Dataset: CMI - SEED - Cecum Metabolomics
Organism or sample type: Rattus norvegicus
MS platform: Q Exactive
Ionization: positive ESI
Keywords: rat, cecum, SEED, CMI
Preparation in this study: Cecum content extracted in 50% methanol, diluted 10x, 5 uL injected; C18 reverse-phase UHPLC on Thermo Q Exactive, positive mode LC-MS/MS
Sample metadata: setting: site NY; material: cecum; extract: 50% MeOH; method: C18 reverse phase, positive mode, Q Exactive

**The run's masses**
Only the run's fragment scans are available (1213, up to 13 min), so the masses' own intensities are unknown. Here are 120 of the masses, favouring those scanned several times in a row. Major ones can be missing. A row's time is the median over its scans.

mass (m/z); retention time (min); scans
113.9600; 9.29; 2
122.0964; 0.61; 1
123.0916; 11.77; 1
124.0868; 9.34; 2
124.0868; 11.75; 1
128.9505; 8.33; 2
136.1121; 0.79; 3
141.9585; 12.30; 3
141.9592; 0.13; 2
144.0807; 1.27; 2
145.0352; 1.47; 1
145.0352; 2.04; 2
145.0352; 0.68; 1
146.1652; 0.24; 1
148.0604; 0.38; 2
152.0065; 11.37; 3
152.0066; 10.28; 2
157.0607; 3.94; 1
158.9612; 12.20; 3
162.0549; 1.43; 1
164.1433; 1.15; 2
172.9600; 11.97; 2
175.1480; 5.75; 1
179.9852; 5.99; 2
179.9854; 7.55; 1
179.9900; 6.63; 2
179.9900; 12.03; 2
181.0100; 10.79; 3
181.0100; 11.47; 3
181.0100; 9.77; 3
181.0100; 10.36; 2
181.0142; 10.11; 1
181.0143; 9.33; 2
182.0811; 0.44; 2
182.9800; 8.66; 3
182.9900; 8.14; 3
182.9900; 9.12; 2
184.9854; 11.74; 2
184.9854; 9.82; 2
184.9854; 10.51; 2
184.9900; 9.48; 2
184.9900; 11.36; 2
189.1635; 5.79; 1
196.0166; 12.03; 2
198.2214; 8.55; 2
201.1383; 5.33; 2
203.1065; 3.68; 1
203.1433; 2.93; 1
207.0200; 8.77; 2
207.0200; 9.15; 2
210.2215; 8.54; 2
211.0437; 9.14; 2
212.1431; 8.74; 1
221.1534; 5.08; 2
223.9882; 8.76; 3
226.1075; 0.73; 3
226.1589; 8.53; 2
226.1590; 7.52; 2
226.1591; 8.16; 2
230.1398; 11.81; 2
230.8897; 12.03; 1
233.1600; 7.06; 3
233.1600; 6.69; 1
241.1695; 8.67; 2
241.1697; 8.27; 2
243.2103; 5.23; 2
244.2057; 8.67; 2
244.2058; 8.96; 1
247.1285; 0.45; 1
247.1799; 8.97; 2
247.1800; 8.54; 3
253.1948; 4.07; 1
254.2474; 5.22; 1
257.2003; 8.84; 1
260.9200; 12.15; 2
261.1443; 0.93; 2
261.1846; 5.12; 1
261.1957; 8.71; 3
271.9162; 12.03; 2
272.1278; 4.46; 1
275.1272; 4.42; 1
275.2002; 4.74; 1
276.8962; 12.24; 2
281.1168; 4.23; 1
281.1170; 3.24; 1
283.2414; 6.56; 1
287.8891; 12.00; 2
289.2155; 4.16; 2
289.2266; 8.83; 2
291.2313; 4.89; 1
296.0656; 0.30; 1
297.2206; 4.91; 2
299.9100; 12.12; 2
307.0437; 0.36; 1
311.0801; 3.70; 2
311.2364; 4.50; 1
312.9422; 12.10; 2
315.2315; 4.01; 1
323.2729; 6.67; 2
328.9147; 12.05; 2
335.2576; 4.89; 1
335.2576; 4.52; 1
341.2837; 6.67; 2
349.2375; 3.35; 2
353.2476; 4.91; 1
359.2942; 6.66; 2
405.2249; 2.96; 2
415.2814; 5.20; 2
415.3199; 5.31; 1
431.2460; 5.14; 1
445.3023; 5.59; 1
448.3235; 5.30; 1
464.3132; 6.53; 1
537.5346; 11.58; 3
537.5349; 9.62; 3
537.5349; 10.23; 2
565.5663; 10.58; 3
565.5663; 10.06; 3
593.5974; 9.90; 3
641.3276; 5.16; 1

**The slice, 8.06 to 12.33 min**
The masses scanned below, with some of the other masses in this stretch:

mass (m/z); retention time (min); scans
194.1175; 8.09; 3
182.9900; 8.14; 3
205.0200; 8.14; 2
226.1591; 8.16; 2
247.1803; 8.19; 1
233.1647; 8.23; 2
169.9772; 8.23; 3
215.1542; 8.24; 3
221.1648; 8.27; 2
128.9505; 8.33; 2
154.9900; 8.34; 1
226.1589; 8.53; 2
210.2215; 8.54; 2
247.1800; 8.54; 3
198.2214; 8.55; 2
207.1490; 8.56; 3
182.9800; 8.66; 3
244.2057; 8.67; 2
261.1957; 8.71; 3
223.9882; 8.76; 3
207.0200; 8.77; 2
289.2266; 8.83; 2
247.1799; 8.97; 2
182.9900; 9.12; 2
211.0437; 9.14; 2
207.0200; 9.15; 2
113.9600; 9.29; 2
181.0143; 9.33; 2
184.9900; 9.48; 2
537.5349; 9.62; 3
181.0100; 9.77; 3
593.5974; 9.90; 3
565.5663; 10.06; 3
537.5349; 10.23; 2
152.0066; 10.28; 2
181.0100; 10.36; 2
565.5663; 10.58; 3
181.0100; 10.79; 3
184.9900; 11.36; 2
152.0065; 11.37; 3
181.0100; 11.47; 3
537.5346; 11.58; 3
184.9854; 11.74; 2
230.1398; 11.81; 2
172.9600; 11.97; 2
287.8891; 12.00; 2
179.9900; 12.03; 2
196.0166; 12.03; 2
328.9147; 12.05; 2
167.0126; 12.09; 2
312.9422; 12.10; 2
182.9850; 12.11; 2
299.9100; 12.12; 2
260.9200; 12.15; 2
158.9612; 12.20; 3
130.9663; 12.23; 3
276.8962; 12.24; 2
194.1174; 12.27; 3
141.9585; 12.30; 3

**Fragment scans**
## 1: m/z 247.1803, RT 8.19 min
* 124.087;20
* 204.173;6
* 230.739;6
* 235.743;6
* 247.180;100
Best ion formula, uncertain: C15H23N2O+.

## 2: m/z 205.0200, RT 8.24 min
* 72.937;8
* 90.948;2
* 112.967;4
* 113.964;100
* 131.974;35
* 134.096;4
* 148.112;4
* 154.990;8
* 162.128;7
Likely inorganic or metal-containing ion.

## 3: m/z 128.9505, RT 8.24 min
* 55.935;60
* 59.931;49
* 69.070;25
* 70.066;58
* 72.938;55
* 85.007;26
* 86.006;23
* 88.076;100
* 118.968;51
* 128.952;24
Likely inorganic or metal-containing ion. This scan alone may not settle the call.

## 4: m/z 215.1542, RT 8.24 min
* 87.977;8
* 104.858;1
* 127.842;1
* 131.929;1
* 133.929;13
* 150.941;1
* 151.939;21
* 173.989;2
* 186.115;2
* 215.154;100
Likely inorganic or metal-containing ion.

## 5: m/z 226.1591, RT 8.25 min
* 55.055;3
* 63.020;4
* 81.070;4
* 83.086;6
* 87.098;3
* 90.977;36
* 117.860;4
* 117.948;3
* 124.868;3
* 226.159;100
Fragments with one fitting formula: 81.070 C6H9+. Formula: undetermined. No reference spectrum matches.

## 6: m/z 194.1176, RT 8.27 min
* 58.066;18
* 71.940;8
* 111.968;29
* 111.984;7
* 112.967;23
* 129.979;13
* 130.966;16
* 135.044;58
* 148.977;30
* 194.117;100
Likely formula C11H16NO2 ([M]+, ion C11H16NO2+).

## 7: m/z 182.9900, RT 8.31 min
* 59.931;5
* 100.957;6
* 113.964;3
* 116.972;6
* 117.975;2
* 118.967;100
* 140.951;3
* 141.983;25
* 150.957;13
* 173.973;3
Likely inorganic or metal-containing ion.

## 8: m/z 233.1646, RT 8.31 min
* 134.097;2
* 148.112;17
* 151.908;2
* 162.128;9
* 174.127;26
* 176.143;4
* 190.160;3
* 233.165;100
Likely formula C14H20N2O ([M+H]+, ion C14H21N2O+).
Assigned peaks:
- m/z 233.165 C14H21N2O+ (precursor)
- m/z 190.160 C13H20N+ loss of HNCO
- m/z 176.143 C12H18N+ loss of C2H3NO
- m/z 174.127 C12H16N+ loss of C2H5NO
- m/z 162.128 C11H16N+ loss of C3H5NO
- m/z 148.112 C10H14N+ loss of C4H7NO
- m/z 134.097 C9H12N+ loss of C5H9NO

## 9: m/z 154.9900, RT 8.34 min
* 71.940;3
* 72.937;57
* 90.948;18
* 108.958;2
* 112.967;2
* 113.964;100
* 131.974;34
Likely inorganic or metal-containing ion.

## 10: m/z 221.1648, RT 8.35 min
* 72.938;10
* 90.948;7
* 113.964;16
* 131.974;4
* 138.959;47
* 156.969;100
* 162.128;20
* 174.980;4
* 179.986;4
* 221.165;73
Likely inorganic or metal-containing ion.

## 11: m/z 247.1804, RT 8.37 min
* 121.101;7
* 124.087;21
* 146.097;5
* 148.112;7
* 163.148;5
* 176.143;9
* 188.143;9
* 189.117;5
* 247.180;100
Best ion formula, uncertain: C15H23N2O+. This scan alone may not settle the call.
Assigned peaks:
- m/z 247.180 C15H23N2O+ (precursor)
- m/z 188.143 C13H18N+ loss of C2H5NO
- m/z 176.143 C12H18N+ loss of C3H5NO
- m/z 163.148 C12H19+ loss of C3H4N2O
- m/z 148.112 C10H14N+ loss of C5H9NO
- m/z 146.097 C10H12N+
- m/z 121.101 C9H13+

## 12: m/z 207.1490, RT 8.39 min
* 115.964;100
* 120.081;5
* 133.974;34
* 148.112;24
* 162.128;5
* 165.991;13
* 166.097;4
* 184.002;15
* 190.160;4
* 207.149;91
Best ion formula, uncertain: C12H19N2O+. This spectrum alone may not be enough to confirm it.

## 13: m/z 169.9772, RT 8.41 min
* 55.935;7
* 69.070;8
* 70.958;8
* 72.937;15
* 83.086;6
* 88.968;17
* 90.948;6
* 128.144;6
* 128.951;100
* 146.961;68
Likely inorganic or metal-containing ion.

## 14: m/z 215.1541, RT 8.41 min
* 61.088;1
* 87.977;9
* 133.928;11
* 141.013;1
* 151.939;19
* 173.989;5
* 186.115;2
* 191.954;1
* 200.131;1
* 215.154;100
Likely inorganic or metal-containing ion.

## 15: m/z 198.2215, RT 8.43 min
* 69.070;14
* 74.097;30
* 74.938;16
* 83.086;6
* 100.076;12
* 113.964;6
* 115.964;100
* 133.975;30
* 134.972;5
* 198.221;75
Likely formula C13H27N ([M+H]+, ion C13H28N+).

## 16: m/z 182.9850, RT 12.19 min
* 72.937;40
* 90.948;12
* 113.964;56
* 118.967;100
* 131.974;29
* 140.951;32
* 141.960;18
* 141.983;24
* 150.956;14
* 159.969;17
Likely inorganic or metal-containing ion.

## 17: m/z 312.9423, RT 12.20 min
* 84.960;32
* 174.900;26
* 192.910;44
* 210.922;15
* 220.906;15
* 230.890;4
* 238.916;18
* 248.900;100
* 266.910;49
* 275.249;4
Likely inorganic or metal-containing ion.

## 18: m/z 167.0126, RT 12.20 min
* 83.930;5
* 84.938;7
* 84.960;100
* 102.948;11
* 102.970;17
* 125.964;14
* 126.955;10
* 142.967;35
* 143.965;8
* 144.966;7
Likely inorganic or metal-containing ion.

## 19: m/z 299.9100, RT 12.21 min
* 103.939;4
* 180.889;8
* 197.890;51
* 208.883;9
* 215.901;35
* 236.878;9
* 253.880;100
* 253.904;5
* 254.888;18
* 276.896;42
Likely inorganic or metal-containing ion.

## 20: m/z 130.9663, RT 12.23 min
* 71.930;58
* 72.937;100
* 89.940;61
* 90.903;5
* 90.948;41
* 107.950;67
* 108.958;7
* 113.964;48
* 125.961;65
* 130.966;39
Likely inorganic or metal-containing ion.

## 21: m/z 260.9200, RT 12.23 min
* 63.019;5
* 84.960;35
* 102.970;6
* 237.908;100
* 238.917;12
Likely inorganic or metal-containing ion. This scan alone may not settle the call.

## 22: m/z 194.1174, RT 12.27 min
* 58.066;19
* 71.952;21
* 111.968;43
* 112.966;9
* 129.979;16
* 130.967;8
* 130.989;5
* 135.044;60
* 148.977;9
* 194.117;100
Likely formula C11H16NO2 ([M]+, ion C11H16NO2+).

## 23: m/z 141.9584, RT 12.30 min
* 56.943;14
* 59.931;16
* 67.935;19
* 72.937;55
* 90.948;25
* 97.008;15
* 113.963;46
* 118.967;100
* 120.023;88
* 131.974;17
Likely inorganic or metal-containing ion.

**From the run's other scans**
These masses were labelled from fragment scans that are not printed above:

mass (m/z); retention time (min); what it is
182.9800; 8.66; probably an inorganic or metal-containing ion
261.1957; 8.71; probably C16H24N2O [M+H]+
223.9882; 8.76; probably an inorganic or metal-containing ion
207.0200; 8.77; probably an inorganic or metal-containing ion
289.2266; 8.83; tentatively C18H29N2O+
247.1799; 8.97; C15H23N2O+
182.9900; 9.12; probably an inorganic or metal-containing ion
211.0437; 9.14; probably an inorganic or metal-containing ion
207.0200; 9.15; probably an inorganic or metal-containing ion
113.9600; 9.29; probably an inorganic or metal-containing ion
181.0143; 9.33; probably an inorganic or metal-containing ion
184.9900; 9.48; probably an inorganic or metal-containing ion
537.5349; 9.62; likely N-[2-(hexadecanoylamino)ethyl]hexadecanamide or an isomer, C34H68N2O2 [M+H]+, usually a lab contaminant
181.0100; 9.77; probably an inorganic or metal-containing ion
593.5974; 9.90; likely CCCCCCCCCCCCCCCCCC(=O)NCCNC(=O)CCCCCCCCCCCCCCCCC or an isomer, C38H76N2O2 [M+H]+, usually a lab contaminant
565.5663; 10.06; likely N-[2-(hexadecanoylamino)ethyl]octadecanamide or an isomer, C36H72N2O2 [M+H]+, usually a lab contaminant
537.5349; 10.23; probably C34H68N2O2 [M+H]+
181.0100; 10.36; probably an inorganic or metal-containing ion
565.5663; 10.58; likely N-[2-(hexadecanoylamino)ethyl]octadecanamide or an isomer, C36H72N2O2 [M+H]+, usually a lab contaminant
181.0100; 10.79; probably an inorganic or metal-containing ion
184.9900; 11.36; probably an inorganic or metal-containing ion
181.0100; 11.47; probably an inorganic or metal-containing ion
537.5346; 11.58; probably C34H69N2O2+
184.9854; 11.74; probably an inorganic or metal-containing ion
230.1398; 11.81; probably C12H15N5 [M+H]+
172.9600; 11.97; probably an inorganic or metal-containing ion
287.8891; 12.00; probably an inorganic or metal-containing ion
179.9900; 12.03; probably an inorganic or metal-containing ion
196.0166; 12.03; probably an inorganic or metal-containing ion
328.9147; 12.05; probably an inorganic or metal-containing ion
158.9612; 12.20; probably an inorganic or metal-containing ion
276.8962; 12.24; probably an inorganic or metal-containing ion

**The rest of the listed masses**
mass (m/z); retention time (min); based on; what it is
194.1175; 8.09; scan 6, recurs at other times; probably C11H16NO2 [M]+ (perhaps background, or a peak's tail)
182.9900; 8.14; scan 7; probably an inorganic or metal-containing ion
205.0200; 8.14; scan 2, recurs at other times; probably an inorganic or metal-containing ion (perhaps background, or a peak's tail)
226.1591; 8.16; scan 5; not assigned
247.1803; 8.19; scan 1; tentatively C15H23N2O+
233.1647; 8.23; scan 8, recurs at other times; probably C14H20N2O [M+H]+ (perhaps background, or a peak's tail)
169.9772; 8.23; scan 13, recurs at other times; probably an inorganic or metal-containing ion (perhaps background, or a peak's tail)
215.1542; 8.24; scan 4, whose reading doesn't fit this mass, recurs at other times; not assigned (perhaps background, or a peak's tail)
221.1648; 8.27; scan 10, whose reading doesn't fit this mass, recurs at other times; not assigned (perhaps background, or a peak's tail)
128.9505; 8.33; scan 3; probably an inorganic or metal-containing ion
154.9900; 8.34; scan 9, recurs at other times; probably an inorganic or metal-containing ion (perhaps background, or a peak's tail)
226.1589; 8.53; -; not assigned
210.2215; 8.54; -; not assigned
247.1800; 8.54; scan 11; tentatively C15H23N2O+
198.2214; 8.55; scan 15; probably C13H27N [M+H]+
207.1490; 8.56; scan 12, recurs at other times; tentatively C12H19N2O+ (perhaps background, or a peak's tail)
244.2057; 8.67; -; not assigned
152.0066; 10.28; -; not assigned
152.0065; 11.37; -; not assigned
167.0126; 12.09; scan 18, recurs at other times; probably an inorganic or metal-containing ion (perhaps background, or a peak's tail)
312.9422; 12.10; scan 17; probably an inorganic or metal-containing ion
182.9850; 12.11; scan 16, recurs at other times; probably an inorganic or metal-containing ion (perhaps background, or a peak's tail)
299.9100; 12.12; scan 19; probably an inorganic or metal-containing ion
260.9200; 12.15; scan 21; probably an inorganic or metal-containing ion
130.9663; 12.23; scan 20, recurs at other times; probably an inorganic or metal-containing ion (perhaps background, or a peak's tail)
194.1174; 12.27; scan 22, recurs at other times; probably C11H16NO2 [M]+ (perhaps background, or a peak's tail)
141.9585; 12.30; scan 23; probably an inorganic or metal-containing ion